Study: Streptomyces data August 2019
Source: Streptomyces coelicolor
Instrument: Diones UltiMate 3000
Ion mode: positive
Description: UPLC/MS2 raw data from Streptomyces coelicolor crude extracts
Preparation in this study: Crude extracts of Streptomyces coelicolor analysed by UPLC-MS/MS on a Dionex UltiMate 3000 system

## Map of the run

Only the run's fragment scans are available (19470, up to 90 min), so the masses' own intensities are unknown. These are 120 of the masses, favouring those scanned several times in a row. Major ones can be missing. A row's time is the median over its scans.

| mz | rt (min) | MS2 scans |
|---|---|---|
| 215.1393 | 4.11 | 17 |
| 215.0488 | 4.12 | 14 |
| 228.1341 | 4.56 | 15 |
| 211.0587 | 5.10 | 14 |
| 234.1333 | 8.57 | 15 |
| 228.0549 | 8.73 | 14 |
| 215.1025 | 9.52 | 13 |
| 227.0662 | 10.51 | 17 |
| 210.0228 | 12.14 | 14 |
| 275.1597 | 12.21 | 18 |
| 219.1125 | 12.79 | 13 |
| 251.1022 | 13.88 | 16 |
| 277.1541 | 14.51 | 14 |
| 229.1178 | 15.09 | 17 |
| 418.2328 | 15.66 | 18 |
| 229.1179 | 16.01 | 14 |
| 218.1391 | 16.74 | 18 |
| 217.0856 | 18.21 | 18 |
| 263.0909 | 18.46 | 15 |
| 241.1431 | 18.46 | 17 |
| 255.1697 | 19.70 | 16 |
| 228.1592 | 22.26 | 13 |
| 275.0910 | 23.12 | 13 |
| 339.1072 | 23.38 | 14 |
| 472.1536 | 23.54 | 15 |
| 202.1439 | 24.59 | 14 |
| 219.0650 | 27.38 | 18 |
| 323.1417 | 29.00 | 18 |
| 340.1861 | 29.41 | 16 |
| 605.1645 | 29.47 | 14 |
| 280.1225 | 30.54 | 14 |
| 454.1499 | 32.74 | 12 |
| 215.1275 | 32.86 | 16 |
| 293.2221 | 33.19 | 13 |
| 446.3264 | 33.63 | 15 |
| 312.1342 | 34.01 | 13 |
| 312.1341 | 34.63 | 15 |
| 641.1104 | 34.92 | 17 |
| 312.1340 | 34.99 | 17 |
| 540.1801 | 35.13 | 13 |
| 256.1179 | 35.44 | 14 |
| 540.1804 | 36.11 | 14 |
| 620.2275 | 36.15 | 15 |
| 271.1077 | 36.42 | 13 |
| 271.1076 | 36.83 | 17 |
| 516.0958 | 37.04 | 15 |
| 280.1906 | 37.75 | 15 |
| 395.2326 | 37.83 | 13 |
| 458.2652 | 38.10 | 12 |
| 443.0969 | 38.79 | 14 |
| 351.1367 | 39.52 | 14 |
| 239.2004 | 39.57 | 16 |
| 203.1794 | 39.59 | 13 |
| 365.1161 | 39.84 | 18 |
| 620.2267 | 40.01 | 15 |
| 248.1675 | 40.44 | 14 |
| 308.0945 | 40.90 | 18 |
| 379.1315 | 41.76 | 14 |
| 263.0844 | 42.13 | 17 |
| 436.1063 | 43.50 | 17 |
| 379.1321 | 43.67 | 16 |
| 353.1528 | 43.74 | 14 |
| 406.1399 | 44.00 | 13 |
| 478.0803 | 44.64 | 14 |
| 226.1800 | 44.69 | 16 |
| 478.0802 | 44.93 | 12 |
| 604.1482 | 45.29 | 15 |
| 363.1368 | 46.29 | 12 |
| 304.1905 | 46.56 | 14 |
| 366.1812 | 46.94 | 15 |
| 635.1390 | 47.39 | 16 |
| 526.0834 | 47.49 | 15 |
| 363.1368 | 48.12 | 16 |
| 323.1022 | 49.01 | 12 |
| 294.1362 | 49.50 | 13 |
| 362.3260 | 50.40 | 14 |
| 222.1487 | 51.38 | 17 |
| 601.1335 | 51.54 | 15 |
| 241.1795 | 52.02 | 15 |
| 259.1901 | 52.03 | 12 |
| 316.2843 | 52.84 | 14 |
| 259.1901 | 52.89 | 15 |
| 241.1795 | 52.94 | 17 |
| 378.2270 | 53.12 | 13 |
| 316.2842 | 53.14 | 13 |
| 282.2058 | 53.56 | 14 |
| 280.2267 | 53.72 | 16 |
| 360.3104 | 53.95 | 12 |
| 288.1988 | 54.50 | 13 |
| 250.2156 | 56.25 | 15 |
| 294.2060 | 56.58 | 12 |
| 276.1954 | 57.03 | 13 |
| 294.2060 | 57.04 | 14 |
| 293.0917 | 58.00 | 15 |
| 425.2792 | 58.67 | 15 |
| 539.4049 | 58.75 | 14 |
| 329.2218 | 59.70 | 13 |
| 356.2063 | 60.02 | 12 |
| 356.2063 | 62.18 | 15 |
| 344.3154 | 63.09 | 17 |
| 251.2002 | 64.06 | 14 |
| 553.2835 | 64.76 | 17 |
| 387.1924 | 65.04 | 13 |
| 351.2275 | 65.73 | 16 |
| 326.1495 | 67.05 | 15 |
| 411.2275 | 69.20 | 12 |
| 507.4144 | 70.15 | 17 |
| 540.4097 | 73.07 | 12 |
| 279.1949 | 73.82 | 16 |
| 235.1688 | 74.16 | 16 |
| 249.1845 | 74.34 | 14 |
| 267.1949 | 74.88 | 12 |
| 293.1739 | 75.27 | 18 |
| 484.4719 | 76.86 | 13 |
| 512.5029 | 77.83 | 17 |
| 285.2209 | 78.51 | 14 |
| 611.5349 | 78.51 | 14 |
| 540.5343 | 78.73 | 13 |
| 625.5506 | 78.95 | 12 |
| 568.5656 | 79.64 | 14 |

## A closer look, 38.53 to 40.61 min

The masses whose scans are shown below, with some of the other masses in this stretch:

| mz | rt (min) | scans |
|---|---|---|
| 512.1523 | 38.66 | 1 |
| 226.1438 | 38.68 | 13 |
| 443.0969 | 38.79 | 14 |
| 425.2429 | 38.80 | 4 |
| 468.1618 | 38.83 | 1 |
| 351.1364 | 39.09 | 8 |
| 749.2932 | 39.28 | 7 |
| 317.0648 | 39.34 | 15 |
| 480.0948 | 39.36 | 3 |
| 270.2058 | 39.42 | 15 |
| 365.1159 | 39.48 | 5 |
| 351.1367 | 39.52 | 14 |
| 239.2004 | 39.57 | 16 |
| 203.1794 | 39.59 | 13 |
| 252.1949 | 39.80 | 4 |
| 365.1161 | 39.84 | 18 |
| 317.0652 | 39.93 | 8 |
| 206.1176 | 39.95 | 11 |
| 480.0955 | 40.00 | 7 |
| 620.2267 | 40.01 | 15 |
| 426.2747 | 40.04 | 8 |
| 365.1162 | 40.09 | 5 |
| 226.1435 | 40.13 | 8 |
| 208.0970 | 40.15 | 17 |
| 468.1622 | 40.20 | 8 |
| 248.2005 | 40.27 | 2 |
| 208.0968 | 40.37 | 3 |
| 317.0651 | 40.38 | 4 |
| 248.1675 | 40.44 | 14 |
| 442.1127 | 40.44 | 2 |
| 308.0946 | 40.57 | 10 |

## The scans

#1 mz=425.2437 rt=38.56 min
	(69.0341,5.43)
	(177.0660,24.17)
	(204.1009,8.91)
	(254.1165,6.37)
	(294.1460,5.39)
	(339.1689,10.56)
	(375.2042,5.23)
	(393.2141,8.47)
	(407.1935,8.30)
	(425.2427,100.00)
Tentative composition C25H33N2O4+. (p = 0.79).
Assigned peaks:
  m/z 425.2427 C25H33N2O4+ precursor
  m/z 393.2141 C24H29N2O3+ (CH4O lost)
  m/z 375.2042 C24H27N2O2+
  m/z 339.1689 C20H23N2O3+ (C5H10O lost)
  m/z 254.1165 C16H16NO2+
  m/z 204.1009 C12H14NO2+
  m/z 177.0660 C9H9N2O2+
  m/z 69.0341 C4H5O+

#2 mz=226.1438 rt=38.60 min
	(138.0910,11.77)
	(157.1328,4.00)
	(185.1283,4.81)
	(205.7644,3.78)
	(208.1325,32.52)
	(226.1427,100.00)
Ion C12H20NO3+, likely [M+H]+ of C12H19NO3; structure open. (p = 0.91).
Assigned peaks:
  m/z 226.1427 C12H20NO3+ precursor
  m/z 208.1325 C12H18NO2+ (H2O lost)
  m/z 138.0910 C8H12NO+ (C4H8O2 lost)

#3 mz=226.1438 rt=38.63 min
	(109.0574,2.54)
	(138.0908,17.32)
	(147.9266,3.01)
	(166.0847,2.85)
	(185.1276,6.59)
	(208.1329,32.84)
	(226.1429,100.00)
Ion C12H20NO3+, likely [M+H]+ of C12H19NO3; structure open. (p = 0.96).
Assigned peaks:
  m/z 226.1429 C12H20NO3+ precursor
  m/z 208.1329 C12H18NO2+ (H2O lost)
  m/z 166.0847 C9H12NO2+ (C3H8O lost)
  m/z 138.0908 C8H12NO+ (C4H8O2 lost)

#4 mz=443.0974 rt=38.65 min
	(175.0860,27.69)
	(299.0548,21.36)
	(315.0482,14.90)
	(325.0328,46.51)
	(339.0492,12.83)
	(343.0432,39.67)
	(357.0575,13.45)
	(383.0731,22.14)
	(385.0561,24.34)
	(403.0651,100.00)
Ion formula C22H19O10+; adduct and structure open. (p = 0.94).
Assigned peaks:
  m/z 403.0651 C19H15O10+ (C3H4 lost)
  m/z 385.0561 C19H13O9+ (C3H6O lost)
  m/z 383.0731 C20H15O8+ (C2H4O2 lost)
  m/z 357.0575 C18H13O8+ (C4H6O2 lost)
  m/z 343.0432 C17H11O8+
  m/z 339.0492 C18H11O7+
  m/z 325.0328 C17H9O7+
  m/z 315.0482 C16H11O7+
  m/z 299.0548 C16H11O6+

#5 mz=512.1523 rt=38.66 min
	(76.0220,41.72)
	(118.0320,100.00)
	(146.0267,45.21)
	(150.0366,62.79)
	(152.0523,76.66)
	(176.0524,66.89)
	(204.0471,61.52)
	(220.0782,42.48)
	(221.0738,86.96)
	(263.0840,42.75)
Tentative composition C22H30N3O7S2+. (p = 0.62).
Assigned peaks:
  m/z 221.0738 C11H13N2OS+
  m/z 220.0782 C12H14NOS+
  m/z 204.0471 C11H10NOS+
  m/z 176.0524 C10H10NS+
  m/z 152.0523 C8H10NS+
  m/z 150.0366 C8H8NS+
  m/z 146.0267 C5H8NO2S+
  m/z 118.0320 C4H8NOS+
  m/z 76.0220 C2H6NS+

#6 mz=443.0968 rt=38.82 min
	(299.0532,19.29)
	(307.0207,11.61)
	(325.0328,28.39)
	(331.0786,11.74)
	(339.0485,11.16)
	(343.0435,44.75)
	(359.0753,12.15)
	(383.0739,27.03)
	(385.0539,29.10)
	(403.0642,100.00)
Ion C22H19O10+, likely [M+H]+ of C22H18O10; structure open. (p = 0.71).
Assigned peaks:
  m/z 403.0642 C19H15O10+ (C3H4 lost)
  m/z 385.0539 C19H13O9+ (C3H6O lost)
  m/z 383.0739 C20H15O8+ (C2H4O2 lost)
  m/z 359.0753 C18H15O8+ (C4H4O2 lost)
  m/z 343.0435 C17H11O8+
  m/z 339.0485 C18H11O7+
  m/z 331.0786 C17H15O7+
  m/z 325.0328 C17H9O7+
  m/z 299.0532 C16H11O6+

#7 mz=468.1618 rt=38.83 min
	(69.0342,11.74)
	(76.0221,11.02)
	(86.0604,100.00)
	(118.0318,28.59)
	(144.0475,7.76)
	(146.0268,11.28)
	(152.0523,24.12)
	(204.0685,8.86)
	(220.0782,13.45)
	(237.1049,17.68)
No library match. Candidate ion formulas, none certain: C21H30N3O5S2+ 0.08. By mass alone: 86.0604 C4H8NO+, 69.0342 C4H5O+.

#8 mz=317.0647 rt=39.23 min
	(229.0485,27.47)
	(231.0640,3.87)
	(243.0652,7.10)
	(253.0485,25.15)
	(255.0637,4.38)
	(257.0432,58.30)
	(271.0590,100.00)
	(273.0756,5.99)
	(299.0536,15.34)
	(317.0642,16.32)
Ion formula C16H13O7+; adduct and structure open. (p = 1.00).
Assigned peaks:
  m/z 317.0642 C16H13O7+ precursor
  m/z 299.0536 C16H11O6+ (H2O lost)
  m/z 273.0756 C15H13O5+ (CO2 lost)
  m/z 271.0590 C15H11O5+ (CH2O2 lost)
  m/z 257.0432 C14H9O5+ (C2H4O2 lost)
  m/z 255.0637 C15H11O4+ (CH2O3 lost)
  m/z 253.0485 C15H9O4+ (CH2O2 + H2O lost)
  m/z 243.0652 C14H11O4+ (C2H2O3 lost)
  m/z 229.0485 C13H9O4+ (C3H4O3 lost)

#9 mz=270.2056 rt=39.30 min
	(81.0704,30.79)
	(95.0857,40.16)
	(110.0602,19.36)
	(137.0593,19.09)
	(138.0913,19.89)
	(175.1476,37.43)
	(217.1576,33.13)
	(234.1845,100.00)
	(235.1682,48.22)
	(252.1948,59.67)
Ion formula C15H28NO3+; adduct and structure open. (p = 1.00).
Assigned peaks:
  m/z 252.1948 C15H26NO2+ (H2O lost)
  m/z 235.1682 C15H23O2+ (H2O + NH3 lost)
  m/z 234.1845 C15H24NO+ (2 H2O lost)
  m/z 217.1576 C15H21O+ (2 H2O + NH3 lost)
  m/z 175.1476 C13H19+
  m/z 138.0913 C8H12NO+
  m/z 137.0593 C8H9O2+
  m/z 110.0602 C6H8NO+
  m/z 95.0857 C7H11+
  m/z 81.0704 C6H9+

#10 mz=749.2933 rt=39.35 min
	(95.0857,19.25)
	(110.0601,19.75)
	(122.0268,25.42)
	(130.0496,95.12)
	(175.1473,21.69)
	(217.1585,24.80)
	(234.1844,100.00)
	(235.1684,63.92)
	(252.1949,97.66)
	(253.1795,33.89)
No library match. Formula: undetermined. By mass alone: 130.0496 C5H8NO3+, 110.0601 C6H8NO+, 95.0857 C7H11+.

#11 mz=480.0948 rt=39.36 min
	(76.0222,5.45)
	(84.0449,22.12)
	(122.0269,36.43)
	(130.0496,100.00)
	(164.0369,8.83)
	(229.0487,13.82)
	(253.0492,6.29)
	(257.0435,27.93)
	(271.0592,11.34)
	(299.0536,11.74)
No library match. Candidate ion formulas, none certain: C21H22NO10S+ 0.30. By mass alone: 130.0496 C5H8NO3+, 84.0449 C4H6NO+. Commonly read as 84.0449 (glutamate or glutamine fragment), though other structures fit.

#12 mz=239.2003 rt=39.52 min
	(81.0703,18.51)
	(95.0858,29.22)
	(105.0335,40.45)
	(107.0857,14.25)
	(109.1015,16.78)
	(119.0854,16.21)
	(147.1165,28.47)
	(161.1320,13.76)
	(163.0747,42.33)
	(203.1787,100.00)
Ion C15H27O2+, likely [M+H]+ of C15H26O2; structure open. (p = 0.98).
Assigned peaks:
  m/z 203.1787 C15H23+ (2 H2O lost)
  m/z 161.1320 C12H17+
  m/z 119.0854 C9H11+
  m/z 109.1015 C8H13+
  m/z 107.0857 C8H11+
  m/z 95.0858 C7H11+
  m/z 81.0703 C6H9+

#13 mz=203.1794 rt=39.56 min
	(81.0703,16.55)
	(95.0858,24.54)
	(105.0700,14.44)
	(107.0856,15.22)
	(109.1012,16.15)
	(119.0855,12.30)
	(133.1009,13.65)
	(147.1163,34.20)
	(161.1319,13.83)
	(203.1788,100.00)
Elutes with scan 12, and together they fit one molecule, C15H26O2, as [M+H]+ there and [M+H-2H2O]+ here. The ion is then C15H23+.
Assigned peaks:
  m/z 203.1788 C15H23+ precursor
  m/z 161.1319 C12H17+ (C3H6 lost)
  m/z 147.1163 C11H15+ (C4H8 lost)
  m/z 133.1009 C10H13+ (C5H10 lost)
  m/z 119.0855 C9H11+ (C6H12 lost)
  m/z 109.1012 C8H13+ (C7H10 lost)
  m/z 107.0856 C8H11+ (C7H12 lost)
  m/z 105.0700 C8H9+ (C7H14 lost)
  m/z 95.0858 C7H11+
  m/z 81.0703 C6H9+

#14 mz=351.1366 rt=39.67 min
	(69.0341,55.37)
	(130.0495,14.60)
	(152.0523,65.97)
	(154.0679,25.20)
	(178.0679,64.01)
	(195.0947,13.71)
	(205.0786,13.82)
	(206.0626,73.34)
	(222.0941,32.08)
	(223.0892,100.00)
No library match. Candidate ion formulas, none certain: C17H23N2O4S+ 0.40. Losses from the precursor: C5H7NO3 to 222.0941, C6H10O4 to 205.0786. By mass alone: 130.0495 C5H8NO3+, 69.0341 C4H5O+.

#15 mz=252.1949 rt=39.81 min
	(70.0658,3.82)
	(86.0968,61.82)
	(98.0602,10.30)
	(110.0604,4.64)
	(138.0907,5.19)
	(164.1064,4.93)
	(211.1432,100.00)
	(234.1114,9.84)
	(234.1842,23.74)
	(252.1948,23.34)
Tentative composition C15H26NO2+.

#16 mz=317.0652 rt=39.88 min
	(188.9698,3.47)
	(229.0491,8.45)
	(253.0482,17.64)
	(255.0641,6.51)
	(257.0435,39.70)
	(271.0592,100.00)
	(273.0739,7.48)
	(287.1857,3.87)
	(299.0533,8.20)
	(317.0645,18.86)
Ion formula C16H13O7+; adduct and structure open. (p = 1.00).
Assigned peaks:
  m/z 317.0645 C16H13O7+ precursor
  m/z 299.0533 C16H11O6+ (H2O lost)
  m/z 273.0739 C15H13O5+ (CO2 lost)
  m/z 271.0592 C15H11O5+ (CH2O2 lost)
  m/z 257.0435 C14H9O5+ (C2H4O2 lost)
  m/z 255.0641 C15H11O4+ (CH2O3 lost)
  m/z 253.0482 C15H9O4+ (CH2O2 + H2O lost)
  m/z 229.0491 C13H9O4+ (C3H4O3 lost)

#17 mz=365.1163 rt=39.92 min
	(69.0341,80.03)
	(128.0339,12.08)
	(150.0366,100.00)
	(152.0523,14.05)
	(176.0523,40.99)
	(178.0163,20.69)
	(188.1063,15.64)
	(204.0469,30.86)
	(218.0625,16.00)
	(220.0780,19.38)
Tentative composition C17H21N2O5S+. (p = 0.63).
Assigned peaks:
  m/z 220.0780 C12H14NOS+
  m/z 218.0625 C12H12NOS+
  m/z 204.0469 C11H10NOS+
  m/z 188.1063 C12H14NO+
  m/z 178.0163 C5H8NO4S+
  m/z 176.0523 C10H10NS+
  m/z 152.0523 C8H10NS+
  m/z 150.0366 C8H8NS+
  m/z 128.0339 C5H6NO3+
  m/z 69.0341 C4H5O+

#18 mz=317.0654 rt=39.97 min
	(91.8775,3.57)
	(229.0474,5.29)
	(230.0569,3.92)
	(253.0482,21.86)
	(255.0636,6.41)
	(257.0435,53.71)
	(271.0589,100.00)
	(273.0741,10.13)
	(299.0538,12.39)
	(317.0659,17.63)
Ion formula C16H13O7+; adduct and structure open. (p = 1.00).
Assigned peaks:
  m/z 317.0659 C16H13O7+ precursor
  m/z 299.0538 C16H11O6+ (H2O lost)
  m/z 273.0741 C15H13O5+ (CO2 lost)
  m/z 271.0589 C15H11O5+ (CH2O2 lost)
  m/z 257.0435 C14H9O5+ (C2H4O2 lost)
  m/z 255.0636 C15H11O4+ (CH2O3 lost)
  m/z 253.0482 C15H9O4+ (CH2O2 + H2O lost)
  m/z 229.0474 C13H9O4+ (C3H4O3 lost)

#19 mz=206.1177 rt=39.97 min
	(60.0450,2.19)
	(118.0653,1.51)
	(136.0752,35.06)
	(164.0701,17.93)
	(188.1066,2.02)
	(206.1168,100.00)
Ion C12H16NO2+, likely [M+H]+ of C12H15NO2; structure open. (p = 0.98).
Assigned peaks:
  m/z 206.1168 C12H16NO2+ precursor
  m/z 188.1066 C12H14NO+ (H2O lost)
  m/z 164.0701 C9H10NO2+ (C3H6 lost)
  m/z 136.0752 C8H10NO+ (C4H6O lost)
  m/z 118.0653 C8H8N+ (C4H8O2 lost)
  m/z 60.0450 C2H6NO+
Possible structures (probability):
  Bucetin, CCOc1ccc(NC(=O)CC(C)O)cc1 as [M+H-H2O]+ (8%)
  N-(4-acetylphenyl)butanamide, CCCC(=O)Nc1ccc(C(C)=O)cc1 as [M+H]+ (5%)
  N-(2,3-dihydro-1-benzofuran-5-yl)-2-methylpropanamide, CC(C)C(=O)Nc1ccc2c(c1)CCO2 as [M+H]+ (4%)
  N-(2,3-dihydro-1-benzofuran-5-yl)butanamide, CCCC(=O)Nc1ccc2c(c1)CCO2 as [M+H]+ (3%)
  not listed (80%)

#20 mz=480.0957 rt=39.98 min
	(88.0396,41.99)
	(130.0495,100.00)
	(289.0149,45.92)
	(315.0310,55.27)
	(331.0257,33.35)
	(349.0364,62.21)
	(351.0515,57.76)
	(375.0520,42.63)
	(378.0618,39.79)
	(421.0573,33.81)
Ion C21H22NO10S+, likely [M+H]+ of C21H21NO10S; structure open. (p = 0.99).
Assigned peaks:
  m/z 421.0573 C19H17O9S+ (C2H5NO lost)
  m/z 375.0520 C18H15O7S+
  m/z 351.0515 C16H15O7S+
  m/z 349.0364 C16H13O7S+
  m/z 331.0257 C16H11O6S+
  m/z 315.0310 C16H11O5S+
  m/z 289.0149 C14H9O5S+
  m/z 130.0495 C5H8NO3+
  m/z 88.0396 C3H6NO2+

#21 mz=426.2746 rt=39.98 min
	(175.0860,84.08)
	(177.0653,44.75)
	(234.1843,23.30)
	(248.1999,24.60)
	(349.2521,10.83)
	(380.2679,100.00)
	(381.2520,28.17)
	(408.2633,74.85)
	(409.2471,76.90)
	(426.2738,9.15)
Ion formula C25H36N3O3+; adduct and structure open. (p = 1.00).
Assigned peaks:
  m/z 426.2738 C25H36N3O3+ precursor
  m/z 409.2471 C25H33N2O3+ (NH3 lost)
  m/z 408.2633 C25H34N3O2+ (H2O lost)
  m/z 381.2520 C24H33N2O2+ (CH3NO lost)
  m/z 380.2679 C24H34N3O+ (CH2O2 lost)
  m/z 248.1999 C16H26NO+
  m/z 234.1843 C15H24NO+
  m/z 177.0653 C9H9N2O2+
  m/z 175.0860 C10H11N2O+

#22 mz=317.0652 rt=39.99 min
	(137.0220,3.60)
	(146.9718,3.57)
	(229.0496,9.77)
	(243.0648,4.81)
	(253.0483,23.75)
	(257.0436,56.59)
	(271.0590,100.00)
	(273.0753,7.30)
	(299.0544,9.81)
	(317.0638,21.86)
Ion formula C16H13O7+; adduct and structure open. (p = 1.00).
Assigned peaks:
  m/z 317.0638 C16H13O7+ precursor
  m/z 299.0544 C16H11O6+ (H2O lost)
  m/z 273.0753 C15H13O5+ (CO2 lost)
  m/z 271.0590 C15H11O5+ (CH2O2 lost)
  m/z 257.0436 C14H9O5+ (C2H4O2 lost)
  m/z 253.0483 C15H9O4+ (CH2O2 + H2O lost)
  m/z 243.0648 C14H11O4+ (C2H2O3 lost)
  m/z 229.0496 C13H9O4+ (C3H4O3 lost)

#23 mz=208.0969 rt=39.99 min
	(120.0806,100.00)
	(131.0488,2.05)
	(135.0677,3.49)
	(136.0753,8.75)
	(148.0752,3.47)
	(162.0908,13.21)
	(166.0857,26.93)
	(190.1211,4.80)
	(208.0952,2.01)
Level 2: N-acetylphenylalanine | C11H13NO3 | [M+H]+ | CC(=O)NC(Cc1ccccc1)C(=O)O. Belongs to Organic acids and derivatives > Carboxylic acids and derivatives.
Assigned peaks:
  m/z 208.0952 C11H14NO3+ precursor
  m/z 166.0857 C9H12NO2+ (C2H2O lost)
  m/z 162.0908 C10H12NO+ (CH2O2 lost)
  m/z 131.0488 C9H7O+ (C2H7NO2 lost)
  m/z 120.0806 C8H10N+ phenylalanine immonium

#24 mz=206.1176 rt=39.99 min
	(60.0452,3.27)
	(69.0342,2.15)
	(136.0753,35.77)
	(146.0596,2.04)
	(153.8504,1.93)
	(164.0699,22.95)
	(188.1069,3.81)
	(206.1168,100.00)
Ion C12H16NO2+, likely [M+H]+ of C12H15NO2; structure open. (p = 0.98).
Assigned peaks:
  m/z 206.1168 C12H16NO2+ precursor
  m/z 188.1069 C12H14NO+ (H2O lost)
  m/z 164.0699 C9H10NO2+ (C3H6 lost)
  m/z 146.0596 C9H8NO+ (C3H8O lost)
  m/z 136.0753 C8H10NO+ (C4H6O lost)
  m/z 69.0342 C4H5O+
  m/z 60.0452 C2H6NO+
Possible structures (probability):
  Bucetin, CCOc1ccc(NC(=O)CC(C)O)cc1 as [M+H-H2O]+ (8%)
  N-(4-acetylphenyl)butanamide, CCCC(=O)Nc1ccc(C(C)=O)cc1 as [M+H]+ (5%)
  N-(2,3-dihydro-1-benzofuran-5-yl)-2-methylpropanamide, CC(C)C(=O)Nc1ccc2c(c1)CCO2 as [M+H]+ (4%)
  N-(2,3-dihydro-1-benzofuran-5-yl)butanamide, CCCC(=O)Nc1ccc2c(c1)CCO2 as [M+H]+ (3%)
  not listed (80%)

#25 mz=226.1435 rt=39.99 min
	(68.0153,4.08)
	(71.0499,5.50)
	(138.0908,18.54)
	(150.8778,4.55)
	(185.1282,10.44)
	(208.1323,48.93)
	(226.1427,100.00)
Ion C12H20NO3+, likely [M+H]+ of C12H19NO3; structure open. (p = 0.96).
Assigned peaks:
  m/z 226.1427 C12H20NO3+ precursor
  m/z 208.1323 C12H18NO2+ (H2O lost)
  m/z 138.0908 C8H12NO+ (C4H8O2 lost)
  m/z 71.0499 C4H7O+

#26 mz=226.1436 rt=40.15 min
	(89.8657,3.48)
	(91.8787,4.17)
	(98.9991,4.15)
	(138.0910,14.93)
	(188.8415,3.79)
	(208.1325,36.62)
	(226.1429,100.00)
Ion C12H20NO3+, likely [M+H]+ of C12H19NO3; structure open. (p = 0.87).
Assigned peaks:
  m/z 226.1429 C12H20NO3+ precursor
  m/z 208.1325 C12H18NO2+ (H2O lost)
  m/z 138.0910 C8H12NO+ (C4H8O2 lost)

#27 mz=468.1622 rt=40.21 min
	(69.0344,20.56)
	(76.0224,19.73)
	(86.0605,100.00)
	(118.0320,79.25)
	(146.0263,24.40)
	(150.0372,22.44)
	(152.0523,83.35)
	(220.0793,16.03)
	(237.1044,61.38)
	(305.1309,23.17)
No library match. Candidate ion formulas, none certain: C21H30N3O5S2+ 0.09. By mass alone: 86.0605 C4H8NO+.

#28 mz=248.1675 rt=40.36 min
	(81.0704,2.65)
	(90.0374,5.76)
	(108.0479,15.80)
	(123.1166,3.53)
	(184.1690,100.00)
Ion C12H26NO2S+, likely [M+H]+ of C12H25NO2S; structure open. (p = 0.97). Class: Fatty Acyls.
Assigned peaks:
  m/z 184.1690 C11H22NO+ (CH4OS lost)
  m/z 108.0479 C3H10NOS+
  m/z 90.0374 C3H8NS+

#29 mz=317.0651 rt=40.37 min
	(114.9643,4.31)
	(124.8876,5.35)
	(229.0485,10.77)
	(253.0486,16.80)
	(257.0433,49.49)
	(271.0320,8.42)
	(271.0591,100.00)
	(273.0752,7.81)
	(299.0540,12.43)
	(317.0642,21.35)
Ion formula C16H13O7+; adduct and structure open. (p = 1.00).
Assigned peaks:
  m/z 317.0642 C16H13O7+ precursor
  m/z 299.0540 C16H11O6+ (H2O lost)
  m/z 273.0752 C15H13O5+ (CO2 lost)
  m/z 271.0591 C15H11O5+ (CH2O2 lost)
  m/z 257.0433 C14H9O5+ (C2H4O2 lost)
  m/z 253.0486 C15H9O4+ (CH2O2 + H2O lost)
  m/z 229.0485 C13H9O4+ (C3H4O3 lost)

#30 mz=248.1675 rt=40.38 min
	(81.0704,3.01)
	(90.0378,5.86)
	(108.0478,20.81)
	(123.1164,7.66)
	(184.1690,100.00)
Ion C12H26NO2S+, likely [M+H]+ of C12H25NO2S; structure open. (p = 0.97). Class: Fatty Acyls.
Assigned peaks:
  m/z 184.1690 C11H22NO+ (CH4OS lost)
  m/z 123.1164 C9H15+
  m/z 108.0478 C3H10NOS+
  m/z 90.0378 C3H8NS+

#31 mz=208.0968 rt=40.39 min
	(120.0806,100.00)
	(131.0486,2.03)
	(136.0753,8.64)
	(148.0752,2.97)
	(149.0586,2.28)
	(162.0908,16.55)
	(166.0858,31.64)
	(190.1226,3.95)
C11H13NO3, seen as [M+H]+. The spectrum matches N-acetylphenylalanine, CC(=O)NC(Cc1ccccc1)C(=O)O (MSI level 2). Class: Organic acids and derivatives > Carboxylic acids and derivatives.
Assigned peaks:
  m/z 166.0858 C9H12NO2+ (C2H2O lost)
  m/z 162.0908 C10H12NO+ (CH2O2 lost)
  m/z 149.0586 C9H9O2+ (C2H5NO lost)
  m/z 131.0486 C9H7O+ (C2H7NO2 lost)
  m/z 120.0806 C8H10N+ phenylalanine immonium

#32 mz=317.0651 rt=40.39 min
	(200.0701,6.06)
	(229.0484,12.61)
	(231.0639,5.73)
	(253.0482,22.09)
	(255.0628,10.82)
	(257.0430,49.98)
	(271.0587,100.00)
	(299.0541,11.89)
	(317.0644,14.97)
Ion formula C16H13O7+; adduct and structure open. (p = 1.00).
Assigned peaks:
  m/z 317.0644 C16H13O7+ precursor
  m/z 299.0541 C16H11O6+ (H2O lost)
  m/z 271.0587 C15H11O5+ (CH2O2 lost)
  m/z 257.0430 C14H9O5+ (C2H4O2 lost)
  m/z 255.0628 C15H11O4+ (CH2O3 lost)
  m/z 253.0482 C15H9O4+ (CH2O2 + H2O lost)
  m/z 231.0639 C13H11O4+ (C3H2O3 lost)
  m/z 229.0484 C13H9O4+ (C3H4O3 lost)

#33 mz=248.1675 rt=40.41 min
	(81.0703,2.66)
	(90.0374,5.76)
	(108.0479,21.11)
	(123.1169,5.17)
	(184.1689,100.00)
Ion C12H26NO2S+, likely [M+H]+ of C12H25NO2S; structure open. (p = 0.97). Class: Fatty Acyls.
Assigned peaks:
  m/z 184.1689 C11H22NO+ (CH4OS lost)
  m/z 123.1169 C9H15+
  m/z 108.0479 C3H10NOS+
  m/z 90.0374 C3H8NS+

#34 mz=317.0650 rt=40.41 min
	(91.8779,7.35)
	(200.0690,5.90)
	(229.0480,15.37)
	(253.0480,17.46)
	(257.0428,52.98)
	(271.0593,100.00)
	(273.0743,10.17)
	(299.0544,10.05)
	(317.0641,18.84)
Ion formula C16H13O7+; adduct and structure open. (p = 1.00).
Assigned peaks:
  m/z 317.0641 C16H13O7+ precursor
  m/z 299.0544 C16H11O6+ (H2O lost)
  m/z 273.0743 C15H13O5+ (CO2 lost)
  m/z 271.0593 C15H11O5+ (CH2O2 lost)
  m/z 257.0428 C14H9O5+ (C2H4O2 lost)
  m/z 253.0480 C15H9O4+ (CH2O2 + H2O lost)
  m/z 229.0480 C13H9O4+ (C3H4O3 lost)

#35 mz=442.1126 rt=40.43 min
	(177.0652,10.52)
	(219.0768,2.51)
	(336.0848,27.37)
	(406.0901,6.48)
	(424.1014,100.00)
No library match. Candidate ion formulas, none certain: C14H24N3O11S+ 0.21. Losses from the precursor: H2O to 424.1014.

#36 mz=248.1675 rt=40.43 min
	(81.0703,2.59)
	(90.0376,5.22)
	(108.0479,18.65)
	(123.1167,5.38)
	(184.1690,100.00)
Ion C12H26NO2S+, likely [M+H]+ of C12H25NO2S; structure open. (p = 0.97). Class: Fatty Acyls.
Assigned peaks:
  m/z 184.1690 C11H22NO+ (CH4OS lost)
  m/z 123.1167 C9H15+
  m/z 108.0479 C3H10NOS+
  m/z 90.0376 C3H8NS+

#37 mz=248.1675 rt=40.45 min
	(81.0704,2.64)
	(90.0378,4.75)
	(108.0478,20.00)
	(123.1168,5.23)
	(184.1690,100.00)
Ion C12H26NO2S+, likely [M+H]+ of C12H25NO2S; structure open. (p = 0.97). Class: Fatty Acyls.
Assigned peaks:
  m/z 184.1690 C11H22NO+ (CH4OS lost)
  m/z 123.1168 C9H15+
  m/z 108.0478 C3H10NOS+
  m/z 90.0378 C3H8NS+

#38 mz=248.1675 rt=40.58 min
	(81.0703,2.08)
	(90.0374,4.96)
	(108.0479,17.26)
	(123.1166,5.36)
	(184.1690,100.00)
Ion C12H26NO2S+, likely [M+H]+ of C12H25NO2S; structure open. (p = 0.97). Class: Fatty Acyls.
Assigned peaks:
  m/z 184.1690 C11H22NO+ (CH4OS lost)
  m/z 123.1166 C9H15+
  m/z 108.0479 C3H10NOS+
  m/z 90.0374 C3H8NS+

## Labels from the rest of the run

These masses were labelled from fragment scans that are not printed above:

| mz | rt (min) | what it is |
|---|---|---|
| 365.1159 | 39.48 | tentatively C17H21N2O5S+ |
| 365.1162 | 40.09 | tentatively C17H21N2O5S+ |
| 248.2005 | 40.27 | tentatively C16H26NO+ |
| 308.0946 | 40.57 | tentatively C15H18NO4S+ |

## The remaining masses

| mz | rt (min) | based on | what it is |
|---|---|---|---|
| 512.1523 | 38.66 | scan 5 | tentatively C22H30N3O7S2+ |
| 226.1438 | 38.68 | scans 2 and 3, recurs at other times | probably C12H19NO3 [M+H]+ (perhaps background, or a peak's tail) |
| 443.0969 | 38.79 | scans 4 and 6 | probably C22H18O10 [M+H]+ |
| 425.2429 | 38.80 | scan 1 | tentatively C25H33N2O4+ |
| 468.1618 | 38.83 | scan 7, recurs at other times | unlabelled (perhaps background, or a peak's tail) |
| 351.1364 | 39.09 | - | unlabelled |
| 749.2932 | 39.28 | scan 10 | unlabelled |
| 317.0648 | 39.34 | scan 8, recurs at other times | C16H13O7+ (perhaps background, or a peak's tail) |
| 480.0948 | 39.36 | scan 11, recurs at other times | unlabelled (perhaps background, or a peak's tail) |
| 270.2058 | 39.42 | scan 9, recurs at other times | C15H28NO3+ (perhaps background, or a peak's tail) |
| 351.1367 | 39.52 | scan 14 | unlabelled |
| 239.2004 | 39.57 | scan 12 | probably C15H26O2 [M+H]+ |
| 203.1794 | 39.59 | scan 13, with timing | probably [M+H-2H2O]+ of the molecule that gives 239.2004 (C15H26O2) |
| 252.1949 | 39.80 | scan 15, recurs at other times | tentatively C15H26NO2+ (perhaps background, or a peak's tail) |
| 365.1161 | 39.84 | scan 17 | tentatively C17H21N2O5S+ |
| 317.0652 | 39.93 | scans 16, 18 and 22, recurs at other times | C16H13O7+ (perhaps background, or a peak's tail) |
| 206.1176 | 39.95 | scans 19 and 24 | probably C12H15NO2 [M+H]+ |
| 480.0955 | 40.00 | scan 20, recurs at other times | probably C21H21NO10S [M+H]+ (perhaps background, or a peak's tail) |
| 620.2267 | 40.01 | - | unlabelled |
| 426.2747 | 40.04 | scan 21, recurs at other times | C25H36N3O3+ (perhaps background, or a peak's tail) |
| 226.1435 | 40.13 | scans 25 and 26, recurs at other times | probably C12H19NO3 [M+H]+ (perhaps background, or a peak's tail) |
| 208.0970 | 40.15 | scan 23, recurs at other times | putatively N-acetylphenylalanine, C11H13NO3 [M+H]+ (perhaps background, or a peak's tail) |
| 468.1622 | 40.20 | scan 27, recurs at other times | unlabelled (perhaps background, or a peak's tail) |
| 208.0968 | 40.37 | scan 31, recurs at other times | putatively N-acetylphenylalanine, C11H13NO3 [M+H]+ (perhaps background, or a peak's tail) |
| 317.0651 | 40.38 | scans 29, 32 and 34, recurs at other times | C16H13O7+ (perhaps background, or a peak's tail) |
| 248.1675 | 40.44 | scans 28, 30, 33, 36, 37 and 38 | probably C12H25NO2S [M+H]+ |
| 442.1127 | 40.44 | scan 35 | unlabelled |

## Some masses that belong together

- At 39.57 min, 2 masses probably come from one molecule, C15H26O2: 239.2004 [M+H]+ and 203.1794 [M+H-2H2O]+.